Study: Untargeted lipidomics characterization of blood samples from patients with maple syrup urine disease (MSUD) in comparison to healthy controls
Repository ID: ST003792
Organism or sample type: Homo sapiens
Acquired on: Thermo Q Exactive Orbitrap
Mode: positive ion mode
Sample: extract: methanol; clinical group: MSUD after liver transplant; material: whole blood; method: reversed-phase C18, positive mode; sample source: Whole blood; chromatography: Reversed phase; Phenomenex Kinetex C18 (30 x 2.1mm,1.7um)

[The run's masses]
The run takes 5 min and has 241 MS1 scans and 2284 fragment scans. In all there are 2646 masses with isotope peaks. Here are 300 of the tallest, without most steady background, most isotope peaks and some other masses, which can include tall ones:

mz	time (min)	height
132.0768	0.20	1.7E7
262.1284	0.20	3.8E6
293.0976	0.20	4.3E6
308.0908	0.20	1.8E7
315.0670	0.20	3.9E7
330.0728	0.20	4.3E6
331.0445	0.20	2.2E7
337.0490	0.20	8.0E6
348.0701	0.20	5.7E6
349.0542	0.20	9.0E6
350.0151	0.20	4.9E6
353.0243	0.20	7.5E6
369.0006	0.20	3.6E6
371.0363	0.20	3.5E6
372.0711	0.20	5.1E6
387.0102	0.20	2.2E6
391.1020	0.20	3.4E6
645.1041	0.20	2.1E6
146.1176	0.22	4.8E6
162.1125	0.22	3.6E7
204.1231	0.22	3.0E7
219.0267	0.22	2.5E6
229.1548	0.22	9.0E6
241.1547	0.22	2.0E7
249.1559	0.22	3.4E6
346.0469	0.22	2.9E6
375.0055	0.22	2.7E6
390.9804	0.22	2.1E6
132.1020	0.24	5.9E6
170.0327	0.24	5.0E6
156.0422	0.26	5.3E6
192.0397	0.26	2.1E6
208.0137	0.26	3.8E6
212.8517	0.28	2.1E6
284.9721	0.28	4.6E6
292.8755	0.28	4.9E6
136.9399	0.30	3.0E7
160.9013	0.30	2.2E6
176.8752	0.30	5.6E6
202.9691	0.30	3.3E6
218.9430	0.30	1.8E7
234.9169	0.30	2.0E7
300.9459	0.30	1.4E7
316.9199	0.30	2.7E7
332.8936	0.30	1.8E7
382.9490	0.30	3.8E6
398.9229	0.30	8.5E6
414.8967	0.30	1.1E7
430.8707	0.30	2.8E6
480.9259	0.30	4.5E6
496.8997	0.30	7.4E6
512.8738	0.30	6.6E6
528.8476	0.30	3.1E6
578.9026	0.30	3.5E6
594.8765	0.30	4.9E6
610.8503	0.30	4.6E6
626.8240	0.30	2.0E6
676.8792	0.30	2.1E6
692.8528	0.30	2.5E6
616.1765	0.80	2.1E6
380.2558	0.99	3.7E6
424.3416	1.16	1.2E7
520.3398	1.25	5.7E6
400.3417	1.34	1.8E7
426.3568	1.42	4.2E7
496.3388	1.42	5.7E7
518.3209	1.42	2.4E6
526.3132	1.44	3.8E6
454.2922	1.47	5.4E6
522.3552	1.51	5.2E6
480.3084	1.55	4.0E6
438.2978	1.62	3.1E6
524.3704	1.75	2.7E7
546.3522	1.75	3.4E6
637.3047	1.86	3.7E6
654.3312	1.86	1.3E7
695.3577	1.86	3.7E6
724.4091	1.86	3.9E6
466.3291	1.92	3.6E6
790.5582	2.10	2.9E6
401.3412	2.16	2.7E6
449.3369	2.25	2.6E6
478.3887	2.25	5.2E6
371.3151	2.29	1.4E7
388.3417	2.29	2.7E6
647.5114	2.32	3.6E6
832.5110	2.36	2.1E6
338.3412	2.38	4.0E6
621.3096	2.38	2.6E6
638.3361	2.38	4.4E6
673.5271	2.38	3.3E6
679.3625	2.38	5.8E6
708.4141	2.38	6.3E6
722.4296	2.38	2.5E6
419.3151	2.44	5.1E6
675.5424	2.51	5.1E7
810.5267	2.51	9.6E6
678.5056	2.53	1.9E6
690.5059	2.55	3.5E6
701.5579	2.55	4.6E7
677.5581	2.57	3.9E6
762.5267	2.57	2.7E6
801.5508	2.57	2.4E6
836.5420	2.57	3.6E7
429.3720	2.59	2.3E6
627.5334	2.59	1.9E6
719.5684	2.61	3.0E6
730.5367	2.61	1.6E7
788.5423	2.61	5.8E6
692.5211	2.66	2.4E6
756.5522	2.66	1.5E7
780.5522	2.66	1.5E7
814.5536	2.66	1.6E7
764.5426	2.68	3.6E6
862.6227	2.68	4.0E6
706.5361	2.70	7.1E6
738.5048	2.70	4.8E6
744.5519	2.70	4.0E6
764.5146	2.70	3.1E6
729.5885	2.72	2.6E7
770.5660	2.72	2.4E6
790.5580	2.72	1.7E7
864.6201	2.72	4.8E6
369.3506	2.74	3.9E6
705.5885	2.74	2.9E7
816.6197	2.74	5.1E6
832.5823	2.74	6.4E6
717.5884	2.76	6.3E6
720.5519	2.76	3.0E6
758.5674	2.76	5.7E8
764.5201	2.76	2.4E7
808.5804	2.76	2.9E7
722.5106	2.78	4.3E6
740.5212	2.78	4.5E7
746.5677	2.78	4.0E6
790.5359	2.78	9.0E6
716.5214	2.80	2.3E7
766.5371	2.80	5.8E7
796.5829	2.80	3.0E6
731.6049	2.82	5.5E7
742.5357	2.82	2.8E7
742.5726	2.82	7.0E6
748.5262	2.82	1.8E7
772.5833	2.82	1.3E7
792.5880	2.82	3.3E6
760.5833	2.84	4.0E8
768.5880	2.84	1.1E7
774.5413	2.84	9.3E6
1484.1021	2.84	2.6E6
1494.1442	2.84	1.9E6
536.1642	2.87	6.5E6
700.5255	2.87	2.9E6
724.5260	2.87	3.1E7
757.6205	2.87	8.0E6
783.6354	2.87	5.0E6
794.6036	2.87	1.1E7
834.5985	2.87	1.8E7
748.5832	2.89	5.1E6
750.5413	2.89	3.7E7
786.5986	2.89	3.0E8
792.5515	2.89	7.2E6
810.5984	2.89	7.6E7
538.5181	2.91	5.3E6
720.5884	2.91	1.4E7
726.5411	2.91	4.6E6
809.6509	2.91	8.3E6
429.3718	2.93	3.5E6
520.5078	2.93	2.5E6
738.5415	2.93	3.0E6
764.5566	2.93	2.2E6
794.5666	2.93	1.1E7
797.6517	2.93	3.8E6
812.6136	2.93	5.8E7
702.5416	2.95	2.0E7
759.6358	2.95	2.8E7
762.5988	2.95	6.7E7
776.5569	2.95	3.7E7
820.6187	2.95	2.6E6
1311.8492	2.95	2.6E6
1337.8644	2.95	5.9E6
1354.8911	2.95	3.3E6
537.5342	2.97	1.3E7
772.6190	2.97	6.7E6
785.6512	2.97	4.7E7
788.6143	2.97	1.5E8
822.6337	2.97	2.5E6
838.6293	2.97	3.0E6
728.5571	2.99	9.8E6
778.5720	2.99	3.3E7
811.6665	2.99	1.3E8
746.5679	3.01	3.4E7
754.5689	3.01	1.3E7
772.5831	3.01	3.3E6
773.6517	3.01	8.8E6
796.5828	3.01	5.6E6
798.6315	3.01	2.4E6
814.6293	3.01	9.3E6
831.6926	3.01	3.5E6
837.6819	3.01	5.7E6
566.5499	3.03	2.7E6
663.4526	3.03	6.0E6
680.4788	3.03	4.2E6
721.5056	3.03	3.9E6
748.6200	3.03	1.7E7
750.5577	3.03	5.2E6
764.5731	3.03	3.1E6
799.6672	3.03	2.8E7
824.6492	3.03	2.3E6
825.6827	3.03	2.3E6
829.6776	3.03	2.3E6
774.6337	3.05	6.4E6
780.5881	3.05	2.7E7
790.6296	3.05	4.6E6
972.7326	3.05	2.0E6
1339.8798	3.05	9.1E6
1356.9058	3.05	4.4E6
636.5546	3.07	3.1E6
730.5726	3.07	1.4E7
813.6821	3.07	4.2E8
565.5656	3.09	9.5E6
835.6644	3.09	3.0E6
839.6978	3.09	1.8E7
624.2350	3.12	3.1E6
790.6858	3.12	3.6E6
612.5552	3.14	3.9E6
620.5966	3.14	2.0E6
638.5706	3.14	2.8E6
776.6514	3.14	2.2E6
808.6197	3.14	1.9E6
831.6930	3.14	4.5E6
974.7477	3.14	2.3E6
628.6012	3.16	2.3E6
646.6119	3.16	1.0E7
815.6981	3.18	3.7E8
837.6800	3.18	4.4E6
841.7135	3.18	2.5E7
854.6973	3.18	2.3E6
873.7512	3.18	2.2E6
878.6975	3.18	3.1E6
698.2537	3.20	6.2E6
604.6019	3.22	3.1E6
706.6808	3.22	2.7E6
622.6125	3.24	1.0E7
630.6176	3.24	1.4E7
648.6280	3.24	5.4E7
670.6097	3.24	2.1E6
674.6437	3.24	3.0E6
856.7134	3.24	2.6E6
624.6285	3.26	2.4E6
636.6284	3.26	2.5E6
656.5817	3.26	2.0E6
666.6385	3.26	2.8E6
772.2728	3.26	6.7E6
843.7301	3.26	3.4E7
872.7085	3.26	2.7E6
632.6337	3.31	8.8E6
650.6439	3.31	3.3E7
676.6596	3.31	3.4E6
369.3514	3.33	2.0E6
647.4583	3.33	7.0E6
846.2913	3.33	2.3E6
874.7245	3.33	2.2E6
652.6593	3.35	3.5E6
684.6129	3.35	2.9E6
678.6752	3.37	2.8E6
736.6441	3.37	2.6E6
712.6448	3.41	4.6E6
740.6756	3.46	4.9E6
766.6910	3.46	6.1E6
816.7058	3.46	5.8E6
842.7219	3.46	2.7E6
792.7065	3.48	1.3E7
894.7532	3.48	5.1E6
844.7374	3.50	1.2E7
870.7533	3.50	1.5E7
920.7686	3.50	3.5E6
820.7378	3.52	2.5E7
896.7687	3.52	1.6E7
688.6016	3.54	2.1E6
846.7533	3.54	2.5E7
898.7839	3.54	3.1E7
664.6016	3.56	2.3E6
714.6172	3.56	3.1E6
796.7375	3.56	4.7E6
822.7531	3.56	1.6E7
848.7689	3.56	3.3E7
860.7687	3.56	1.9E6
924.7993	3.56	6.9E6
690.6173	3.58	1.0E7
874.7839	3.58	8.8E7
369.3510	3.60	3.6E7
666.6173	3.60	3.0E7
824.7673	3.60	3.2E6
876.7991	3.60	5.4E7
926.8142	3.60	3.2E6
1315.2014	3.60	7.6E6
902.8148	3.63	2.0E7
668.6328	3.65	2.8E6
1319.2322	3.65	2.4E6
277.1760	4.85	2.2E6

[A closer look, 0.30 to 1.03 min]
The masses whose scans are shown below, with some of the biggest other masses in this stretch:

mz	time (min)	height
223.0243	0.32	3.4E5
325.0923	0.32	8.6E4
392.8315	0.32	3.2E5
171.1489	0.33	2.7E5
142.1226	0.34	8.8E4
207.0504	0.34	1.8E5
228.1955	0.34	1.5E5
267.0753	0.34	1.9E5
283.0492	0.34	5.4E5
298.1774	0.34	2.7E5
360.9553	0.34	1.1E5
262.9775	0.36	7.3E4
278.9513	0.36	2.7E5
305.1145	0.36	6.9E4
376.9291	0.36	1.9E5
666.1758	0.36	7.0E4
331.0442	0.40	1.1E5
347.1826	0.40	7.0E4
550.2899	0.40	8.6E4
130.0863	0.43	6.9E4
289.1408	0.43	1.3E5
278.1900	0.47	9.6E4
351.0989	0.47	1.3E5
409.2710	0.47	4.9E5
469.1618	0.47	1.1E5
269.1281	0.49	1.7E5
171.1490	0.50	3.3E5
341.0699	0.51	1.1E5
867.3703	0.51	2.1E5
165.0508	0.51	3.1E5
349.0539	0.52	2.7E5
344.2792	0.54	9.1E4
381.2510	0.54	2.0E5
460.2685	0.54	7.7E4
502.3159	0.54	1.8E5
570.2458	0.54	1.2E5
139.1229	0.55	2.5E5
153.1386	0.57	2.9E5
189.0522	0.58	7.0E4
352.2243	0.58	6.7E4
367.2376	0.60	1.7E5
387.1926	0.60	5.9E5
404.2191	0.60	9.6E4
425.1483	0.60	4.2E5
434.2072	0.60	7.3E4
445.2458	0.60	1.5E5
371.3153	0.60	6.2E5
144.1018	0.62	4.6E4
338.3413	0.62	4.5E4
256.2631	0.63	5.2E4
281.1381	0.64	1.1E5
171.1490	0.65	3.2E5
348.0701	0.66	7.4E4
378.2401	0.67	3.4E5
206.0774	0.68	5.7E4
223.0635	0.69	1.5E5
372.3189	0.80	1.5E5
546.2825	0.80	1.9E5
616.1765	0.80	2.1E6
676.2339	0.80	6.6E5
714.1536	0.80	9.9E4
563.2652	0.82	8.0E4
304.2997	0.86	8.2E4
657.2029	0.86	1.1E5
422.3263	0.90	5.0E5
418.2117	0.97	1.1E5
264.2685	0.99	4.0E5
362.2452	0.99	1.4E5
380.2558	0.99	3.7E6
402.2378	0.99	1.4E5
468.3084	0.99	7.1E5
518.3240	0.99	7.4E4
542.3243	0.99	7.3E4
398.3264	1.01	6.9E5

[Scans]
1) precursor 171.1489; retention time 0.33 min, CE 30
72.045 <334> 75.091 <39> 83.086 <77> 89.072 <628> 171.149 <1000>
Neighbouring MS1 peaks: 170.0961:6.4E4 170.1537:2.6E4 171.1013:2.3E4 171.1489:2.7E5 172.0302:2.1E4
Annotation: Ion C9H19N2O+, likely [M+H]+ of C9H18N2O; structure open. (p = 0.90).
Annotated peaks:
171.149 C9H19N2O+ (precursor)
89.072 C3H9N2O+ (loss of C6H10)
83.086 C6H11+ (loss of C3H8N2O)
75.091 C3H11N2+ (loss of C6H8O)
72.045 C3H6NO+ (loss of C6H13N)
Ranked candidates for C9H18N2O [M+H]+:
3-Cyclohexyl-1,1-dimethylurea, CN(C)C(=O)NC1CCCCC1, p=28%
none of these, p=72%

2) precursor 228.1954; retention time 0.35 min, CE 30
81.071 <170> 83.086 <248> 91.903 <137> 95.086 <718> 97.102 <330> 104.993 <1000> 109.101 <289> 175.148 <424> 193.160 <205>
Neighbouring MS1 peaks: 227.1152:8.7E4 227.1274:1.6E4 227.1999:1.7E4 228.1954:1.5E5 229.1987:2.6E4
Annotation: Ion formula C13H26NO2+; adduct and structure open. (p = 1.00).
Annotated peaks:
193.160 C13H21O+ (loss of H2O + NH3)
175.148 C13H19+ (loss of 2 H2O + NH3)
109.101 C8H13+
97.102 C7H13+
95.086 C7H11+
83.086 C6H11+
81.071 C6H9+

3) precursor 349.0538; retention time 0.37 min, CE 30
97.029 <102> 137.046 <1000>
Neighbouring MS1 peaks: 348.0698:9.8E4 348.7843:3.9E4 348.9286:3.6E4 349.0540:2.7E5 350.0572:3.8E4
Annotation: Tentatively Inosine-5'-monophosphate, O=c1nc[nH]c2c1ncn2C1OC(COP(=O)(O)O)C(O)C1O (C10H13N4O8P, [M+H]+). (p = 0.59).
Annotated peaks:
97.029 C5H5O2+
Ranked candidates for C10H13N4O8P [M+H]+:
Inosine-5'-monophosphate, O=c1nc[nH]c2c1ncn2C1OC(COP(=O)(O)O)C(O)C1O, p=59%
none of these, p=41%

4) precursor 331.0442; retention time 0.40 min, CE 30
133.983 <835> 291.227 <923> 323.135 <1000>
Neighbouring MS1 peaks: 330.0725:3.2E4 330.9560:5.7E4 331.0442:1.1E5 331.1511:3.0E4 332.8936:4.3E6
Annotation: Ion formula probably C10H12N4O7P+. Another ion of the same compound would help confirm this. The spectrum may be mixed.

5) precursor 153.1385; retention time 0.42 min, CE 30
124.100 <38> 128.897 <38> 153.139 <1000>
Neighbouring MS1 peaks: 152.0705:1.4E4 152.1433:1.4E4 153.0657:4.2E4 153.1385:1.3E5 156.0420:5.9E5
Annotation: Ion formula probably C9H17N2+. This scan alone may not settle the call.

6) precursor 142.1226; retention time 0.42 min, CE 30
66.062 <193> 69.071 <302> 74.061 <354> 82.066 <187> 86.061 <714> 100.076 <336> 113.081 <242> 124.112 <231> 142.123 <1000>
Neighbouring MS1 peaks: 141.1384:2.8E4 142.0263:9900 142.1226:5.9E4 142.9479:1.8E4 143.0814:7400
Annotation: Ion formula C8H16NO+; adduct and structure open. (p = 0.97).
Annotated peaks:
142.123 C8H16NO+ (precursor)
124.112 C8H14N+ (loss of H2O)
100.076 C5H10NO+ (loss of C3H6)
86.061 C4H8NO+ (loss of C4H8)
82.066 C5H8N+ (loss of C3H8O)
74.061 C3H8NO+ (loss of C5H8)
69.071 C5H9+ (loss of C3H7NO)

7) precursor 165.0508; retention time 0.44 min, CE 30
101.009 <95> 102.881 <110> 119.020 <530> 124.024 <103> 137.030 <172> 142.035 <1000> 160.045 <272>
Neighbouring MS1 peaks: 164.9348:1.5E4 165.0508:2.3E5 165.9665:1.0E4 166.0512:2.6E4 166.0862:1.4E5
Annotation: Likely magnesium adduct ion: MgC6H9N2O2+. (p = 0.94)

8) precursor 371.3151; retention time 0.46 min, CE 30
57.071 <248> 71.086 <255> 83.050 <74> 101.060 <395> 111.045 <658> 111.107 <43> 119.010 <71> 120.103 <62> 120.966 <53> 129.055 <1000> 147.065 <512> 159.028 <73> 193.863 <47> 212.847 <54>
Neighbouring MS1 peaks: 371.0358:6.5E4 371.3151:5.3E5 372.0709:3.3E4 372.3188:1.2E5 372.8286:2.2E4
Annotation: Di(2-ethylhexyl) adipate, C22H42O4, [M+H]+, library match (level 2). SMILES CCCCC(CC)COC(=O)CCCCC(=O)OCC(CC)CCCC Isomers are not excluded.
Annotated peaks:
147.065 C6H11O4+
129.055 C6H9O3+
111.045 C6H7O2+
101.060 C5H9O2+
83.050 C5H7O+
71.086 C5H11+
57.071 C4H9+ from *CCCC

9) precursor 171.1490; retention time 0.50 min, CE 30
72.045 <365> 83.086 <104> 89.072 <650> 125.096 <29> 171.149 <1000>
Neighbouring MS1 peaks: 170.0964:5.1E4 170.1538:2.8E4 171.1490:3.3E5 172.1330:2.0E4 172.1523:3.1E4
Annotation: Ion C9H19N2O+, likely [M+H]+ of C9H18N2O; structure open. (p = 0.90).
Annotated peaks:
171.149 C9H19N2O+ (precursor)
125.096 C8H13O+ (loss of CH6N2)
89.072 C3H9N2O+ (loss of C6H10)
83.086 C6H11+ (loss of C3H8N2O)
72.045 C3H6NO+ (loss of C6H13N)
Ranked candidates for C9H18N2O [M+H]+:
3-Cyclohexyl-1,1-dimethylurea, CN(C)C(=O)NC1CCCCC1, p=28%
none of these, p=72%

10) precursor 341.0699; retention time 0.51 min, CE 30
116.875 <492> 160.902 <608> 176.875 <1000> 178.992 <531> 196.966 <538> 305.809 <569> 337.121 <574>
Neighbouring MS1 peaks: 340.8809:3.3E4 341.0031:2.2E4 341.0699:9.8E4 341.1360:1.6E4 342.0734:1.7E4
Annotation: Likely inorganic or metal-containing ion. (p = 0.65) The spectrum may be mixed.

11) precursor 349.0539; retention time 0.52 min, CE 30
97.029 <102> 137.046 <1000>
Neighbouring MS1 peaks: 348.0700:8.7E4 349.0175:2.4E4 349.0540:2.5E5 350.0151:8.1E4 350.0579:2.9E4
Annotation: Likely Inosine-5'-monophosphate, O=c1nc[nH]c2c1ncn2C1OC(COP(=O)(O)O)C(O)C1O (C10H13N4O8P, [M+H]+). (p = 0.88). Class: Purine nucleotides.
Annotated peaks:
97.029 C5H5O2+
Ranked candidates for C10H13N4O8P [M+H]+:
Inosine-5'-monophosphate, O=c1nc[nH]c2c1ncn2C1OC(COP(=O)(O)O)C(O)C1O, p=88%
none of these, p=12%

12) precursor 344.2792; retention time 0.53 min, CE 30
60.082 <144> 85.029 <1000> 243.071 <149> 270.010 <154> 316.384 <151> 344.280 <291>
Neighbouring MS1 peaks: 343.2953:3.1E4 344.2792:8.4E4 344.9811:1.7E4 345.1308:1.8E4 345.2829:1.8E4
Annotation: Ion formula C19H38NO4+; adduct and structure open. (p = 0.92).
Annotated peaks:
344.280 C19H38NO4+ (precursor)
85.029 C4H5O2+
60.082 C3H10N+

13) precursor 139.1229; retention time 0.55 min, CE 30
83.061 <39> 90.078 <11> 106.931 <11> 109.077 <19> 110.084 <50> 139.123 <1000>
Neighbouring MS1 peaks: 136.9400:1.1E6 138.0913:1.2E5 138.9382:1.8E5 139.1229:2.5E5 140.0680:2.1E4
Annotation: Ion C8H15N2+, likely [M+H]+ of C8H14N2; structure open. (p = 0.80).
Annotated peaks:
139.123 C8H15N2+ (precursor)
109.077 C6H9N2+ (loss of C2H6)
83.061 C4H7N2+ (loss of C4H8)

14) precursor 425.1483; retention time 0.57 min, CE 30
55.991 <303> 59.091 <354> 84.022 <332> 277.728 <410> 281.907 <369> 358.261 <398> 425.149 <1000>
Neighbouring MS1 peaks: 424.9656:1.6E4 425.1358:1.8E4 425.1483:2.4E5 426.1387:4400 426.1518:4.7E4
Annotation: Ion formula probably C21H26KN2O5+. Another ion of the same compound would help confirm this. Some main peaks are unassigned, so the spectrum may be mixed.

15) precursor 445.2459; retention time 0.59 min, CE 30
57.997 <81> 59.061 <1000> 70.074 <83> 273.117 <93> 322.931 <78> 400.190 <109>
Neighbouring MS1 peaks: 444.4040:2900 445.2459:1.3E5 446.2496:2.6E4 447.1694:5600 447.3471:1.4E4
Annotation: Losses from the precursor: C2H7N to 400.190.

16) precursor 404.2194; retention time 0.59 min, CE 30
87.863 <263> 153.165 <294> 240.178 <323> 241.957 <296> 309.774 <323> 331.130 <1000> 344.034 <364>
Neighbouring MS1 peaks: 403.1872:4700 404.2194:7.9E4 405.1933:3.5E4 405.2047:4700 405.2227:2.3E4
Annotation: Appears at about the same time as scan 14, and together they fit one molecule, C21H26N2O5, as [M+K]+ there and [M+NH4]+ here. So this ion is probably C21H30N3O5+.

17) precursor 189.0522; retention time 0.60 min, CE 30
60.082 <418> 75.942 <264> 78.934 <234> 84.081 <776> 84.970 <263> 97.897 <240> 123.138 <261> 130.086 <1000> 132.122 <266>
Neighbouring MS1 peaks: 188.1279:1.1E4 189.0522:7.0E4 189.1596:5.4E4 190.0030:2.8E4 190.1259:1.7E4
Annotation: Unknown. The spectrum may be mixed.

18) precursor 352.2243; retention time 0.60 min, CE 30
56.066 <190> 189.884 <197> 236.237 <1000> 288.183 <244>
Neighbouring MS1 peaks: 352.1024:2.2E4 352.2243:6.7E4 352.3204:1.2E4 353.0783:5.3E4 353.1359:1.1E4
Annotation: Ion formula probably C16H35NO5P+. Some main peaks are unassigned, so the spectrum may be mixed.

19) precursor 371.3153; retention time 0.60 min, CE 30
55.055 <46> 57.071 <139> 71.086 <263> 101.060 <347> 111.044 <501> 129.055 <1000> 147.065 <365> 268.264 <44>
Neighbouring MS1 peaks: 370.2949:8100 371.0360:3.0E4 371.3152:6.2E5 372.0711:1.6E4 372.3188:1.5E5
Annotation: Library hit: Di(2-ethylhexyl) adipate; C22H42O4; [M+H]+; CCCCC(CC)COC(=O)CCCCC(=O)OCC(CC)CCCC. No standard was run, so an isomer is possible.
Annotated peaks:
147.065 C6H11O4+
129.055 C6H9O3+
111.044 C6H7O2+
101.060 C5H9O2+
71.086 C5H11+
57.071 C4H9+ from *CCCC
55.055 C4H7+

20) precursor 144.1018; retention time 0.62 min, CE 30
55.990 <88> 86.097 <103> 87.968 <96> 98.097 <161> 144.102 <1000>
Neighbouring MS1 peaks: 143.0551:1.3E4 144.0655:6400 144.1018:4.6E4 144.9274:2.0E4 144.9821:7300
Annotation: Ion formula C7H14NO2+; adduct and structure open. (p = 0.99).
Annotated peaks:
144.102 C7H14NO2+ (precursor)
98.097 C6H12N+ (loss of CH2O2)
86.097 C5H12N+ (loss of C2H2O2)

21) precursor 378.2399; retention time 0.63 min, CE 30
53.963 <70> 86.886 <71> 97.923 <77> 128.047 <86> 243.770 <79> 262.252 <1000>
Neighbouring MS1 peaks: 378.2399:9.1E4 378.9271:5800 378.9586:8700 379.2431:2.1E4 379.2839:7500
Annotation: Ion formula C18H37NO5P+; adduct and structure open. This scan alone may not settle the call.

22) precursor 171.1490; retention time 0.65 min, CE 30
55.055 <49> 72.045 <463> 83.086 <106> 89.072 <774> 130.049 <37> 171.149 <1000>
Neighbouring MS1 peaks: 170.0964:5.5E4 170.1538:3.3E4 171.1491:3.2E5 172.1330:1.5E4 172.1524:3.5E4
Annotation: Ion C9H19N2O+, likely [M+H]+ of C9H18N2O; structure open. (p = 0.90).
Annotated peaks:
171.149 C9H19N2O+ (precursor)
89.072 C3H9N2O+ (loss of C6H10)
83.086 C6H11+ (loss of C3H8N2O)
72.045 C3H6NO+ (loss of C6H13N)
55.055 C4H7+
Ranked candidates for C9H18N2O [M+H]+:
3-Cyclohexyl-1,1-dimethylurea, CN(C)C(=O)NC1CCCCC1, p=28%
none of these, p=72%

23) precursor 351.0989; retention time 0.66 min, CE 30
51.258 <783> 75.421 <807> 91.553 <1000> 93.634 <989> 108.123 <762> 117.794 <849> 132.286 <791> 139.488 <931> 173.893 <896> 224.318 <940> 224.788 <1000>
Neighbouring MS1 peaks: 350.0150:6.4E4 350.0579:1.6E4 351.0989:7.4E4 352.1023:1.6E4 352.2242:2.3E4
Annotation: Ion formula C19H20KO4+; adduct and structure open. Another ion of the same compound would help confirm this. Some main peaks are unassigned, so the spectrum may be mixed.

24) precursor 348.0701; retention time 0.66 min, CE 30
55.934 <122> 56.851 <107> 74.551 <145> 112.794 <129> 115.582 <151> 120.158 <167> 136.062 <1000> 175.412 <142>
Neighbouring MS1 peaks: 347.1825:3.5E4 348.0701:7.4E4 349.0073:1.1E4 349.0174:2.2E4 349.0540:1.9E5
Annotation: Ion formula probably C10H15N5O7P+. (p = 0.60)

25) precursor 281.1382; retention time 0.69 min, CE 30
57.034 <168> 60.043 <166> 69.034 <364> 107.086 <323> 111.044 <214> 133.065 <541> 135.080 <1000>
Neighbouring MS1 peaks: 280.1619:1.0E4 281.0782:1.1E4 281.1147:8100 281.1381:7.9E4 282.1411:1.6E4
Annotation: Ion formula C15H21O5+; adduct and structure open. (p = 0.99).
Annotated peaks:
135.080 C9H11O+
133.065 C9H9O+
111.044 C6H7O2+
107.086 C8H11+
69.034 C4H5O+
57.034 C3H5O+

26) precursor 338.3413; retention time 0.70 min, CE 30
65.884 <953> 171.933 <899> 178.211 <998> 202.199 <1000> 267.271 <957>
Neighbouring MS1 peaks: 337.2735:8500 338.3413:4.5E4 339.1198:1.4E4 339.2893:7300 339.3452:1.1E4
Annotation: Ion formula probably C22H44NO+. Some main peaks are unassigned, so the spectrum may be mixed.

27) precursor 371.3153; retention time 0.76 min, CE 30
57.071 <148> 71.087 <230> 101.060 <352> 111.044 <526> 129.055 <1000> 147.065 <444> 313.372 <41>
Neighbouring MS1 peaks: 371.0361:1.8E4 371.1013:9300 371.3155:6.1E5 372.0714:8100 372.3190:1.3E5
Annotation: [M+H]+, C22H42O4, CCCCC(CC)COC(=O)CCCCC(=O)OCC(CC)CCCC, Di(2-ethylhexyl) adipate [level 2].
Annotated peaks:
147.065 C6H11O4+
129.055 C6H9O3+
111.044 C6H7O2+
101.060 C5H9O2+
71.087 C5H11+
57.071 C4H9+ from *CCCC

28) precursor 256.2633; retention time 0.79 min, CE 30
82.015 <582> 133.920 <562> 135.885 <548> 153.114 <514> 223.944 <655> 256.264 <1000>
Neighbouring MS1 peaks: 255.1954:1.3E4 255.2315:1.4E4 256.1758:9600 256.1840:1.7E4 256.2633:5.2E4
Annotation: Ion formula probably C16H34NO+.

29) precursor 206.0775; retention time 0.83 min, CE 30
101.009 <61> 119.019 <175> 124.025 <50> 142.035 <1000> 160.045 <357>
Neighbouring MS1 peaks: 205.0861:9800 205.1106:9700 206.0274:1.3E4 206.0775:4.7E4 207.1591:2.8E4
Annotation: Likely magnesium adduct ion: MgC8H12N3O2+. (p = 0.63)

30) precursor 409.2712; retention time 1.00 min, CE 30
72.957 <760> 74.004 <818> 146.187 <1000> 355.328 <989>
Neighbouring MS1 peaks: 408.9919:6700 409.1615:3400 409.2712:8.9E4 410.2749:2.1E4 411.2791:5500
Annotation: Ion formula C22H42KO4+; adduct and structure open. Another ion of the same compound would help confirm this. Some main peaks are unassigned, so the spectrum may be mixed.

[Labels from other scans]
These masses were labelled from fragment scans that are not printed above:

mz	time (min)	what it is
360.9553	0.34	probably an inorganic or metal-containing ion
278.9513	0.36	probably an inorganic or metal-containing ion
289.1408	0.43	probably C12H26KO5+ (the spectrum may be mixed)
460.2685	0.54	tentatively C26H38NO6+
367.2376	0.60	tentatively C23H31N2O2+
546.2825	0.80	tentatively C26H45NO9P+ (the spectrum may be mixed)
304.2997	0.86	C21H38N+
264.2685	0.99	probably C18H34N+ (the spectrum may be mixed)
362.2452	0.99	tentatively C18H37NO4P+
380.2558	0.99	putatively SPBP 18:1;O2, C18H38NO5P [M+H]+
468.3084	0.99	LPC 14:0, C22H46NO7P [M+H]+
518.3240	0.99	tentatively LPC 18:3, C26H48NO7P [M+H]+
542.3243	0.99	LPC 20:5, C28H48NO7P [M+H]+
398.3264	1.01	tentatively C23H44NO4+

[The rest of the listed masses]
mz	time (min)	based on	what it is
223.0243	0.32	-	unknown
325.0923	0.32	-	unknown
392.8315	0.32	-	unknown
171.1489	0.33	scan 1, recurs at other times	probably C9H18N2O [M+H]+ (perhaps background, or a peak's tail)
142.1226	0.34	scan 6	C8H16NO+
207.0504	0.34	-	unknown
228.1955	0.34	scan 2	C13H26NO2+
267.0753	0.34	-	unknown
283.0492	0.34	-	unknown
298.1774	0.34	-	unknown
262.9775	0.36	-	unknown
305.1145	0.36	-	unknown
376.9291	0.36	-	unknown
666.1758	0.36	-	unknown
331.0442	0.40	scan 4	tentatively C10H12N4O7P+ (the spectrum may be mixed)
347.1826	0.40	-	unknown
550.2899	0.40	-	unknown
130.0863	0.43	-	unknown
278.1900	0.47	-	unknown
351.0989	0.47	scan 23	probably C19H20KO4+ (the spectrum may be mixed)
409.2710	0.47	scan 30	probably C22H42KO4+ (the spectrum may be mixed)
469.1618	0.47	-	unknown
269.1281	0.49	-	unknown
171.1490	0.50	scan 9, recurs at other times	probably C9H18N2O [M+H]+ (perhaps background, or a peak's tail)
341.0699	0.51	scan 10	probably an inorganic or metal-containing ion
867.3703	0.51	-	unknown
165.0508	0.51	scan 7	probably a magnesium adduct ion
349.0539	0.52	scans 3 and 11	likely Inosine-5'-monophosphate, C10H13N4O8P [M+H]+
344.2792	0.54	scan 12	C19H38NO4+
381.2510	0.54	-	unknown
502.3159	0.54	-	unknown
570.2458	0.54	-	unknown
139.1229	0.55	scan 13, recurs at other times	probably C8H14N2 [M+H]+ (perhaps background, or a peak's tail)
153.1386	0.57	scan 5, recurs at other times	tentatively C9H17N2+ (perhaps background, or a peak's tail)
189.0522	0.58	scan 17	unknown
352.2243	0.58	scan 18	tentatively C16H35NO5P+ (the spectrum may be mixed)
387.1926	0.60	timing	probably [M+H]+ of the molecule that gives 425.1483 (tentatively C21H26N2O5)
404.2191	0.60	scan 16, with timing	probably [M+NH4]+ of the molecule that gives 425.1483 (tentatively C21H26N2O5)
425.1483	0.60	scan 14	tentatively C21H26KN2O5+ (the spectrum may be mixed), which with 387.1926 and 404.2191 fits [M+K]+ of C21H26N2O5
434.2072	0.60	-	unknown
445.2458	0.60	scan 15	unknown
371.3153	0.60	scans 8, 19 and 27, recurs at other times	putatively Di(2-ethylhexyl) adipate, C22H42O4 [M+H]+, usually a lab contaminant (perhaps background, or a peak's tail)
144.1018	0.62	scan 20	C7H14NO2+
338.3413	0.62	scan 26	tentatively C22H44NO+ (the spectrum may be mixed)
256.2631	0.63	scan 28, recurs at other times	tentatively C16H34NO+ (perhaps background, or a peak's tail)
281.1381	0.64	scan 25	C15H21O5+
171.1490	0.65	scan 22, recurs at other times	probably C9H18N2O [M+H]+ (perhaps background, or a peak's tail)
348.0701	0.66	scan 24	tentatively C10H15N5O7P+
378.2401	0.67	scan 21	probably C18H37NO5P+
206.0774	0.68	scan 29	probably a magnesium adduct ion
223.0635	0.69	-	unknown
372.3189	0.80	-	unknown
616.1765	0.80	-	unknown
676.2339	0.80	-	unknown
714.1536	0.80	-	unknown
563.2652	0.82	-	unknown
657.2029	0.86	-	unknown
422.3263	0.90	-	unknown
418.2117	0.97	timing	probably [M+K]+ of the molecule that gives 380.2558 (putatively SPBP 18:1;O2)
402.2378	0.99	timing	probably [M+Na]+ of the molecule that gives 380.2558 (putatively SPBP 18:1;O2)

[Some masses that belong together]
- At 0.60 min, 3 masses probably come from one molecule, C21H26N2O5: 425.1483 [M+K]+, 387.1926 [M+H]+ and 404.2191 [M+NH4]+.
- At 0.99 min, 3 masses probably come from one molecule, putatively SPBP 18:1;O2 (C18H38NO5P): 380.2558 [M+H]+, 402.2378 [M+Na]+ and 418.2117 [M+K]+.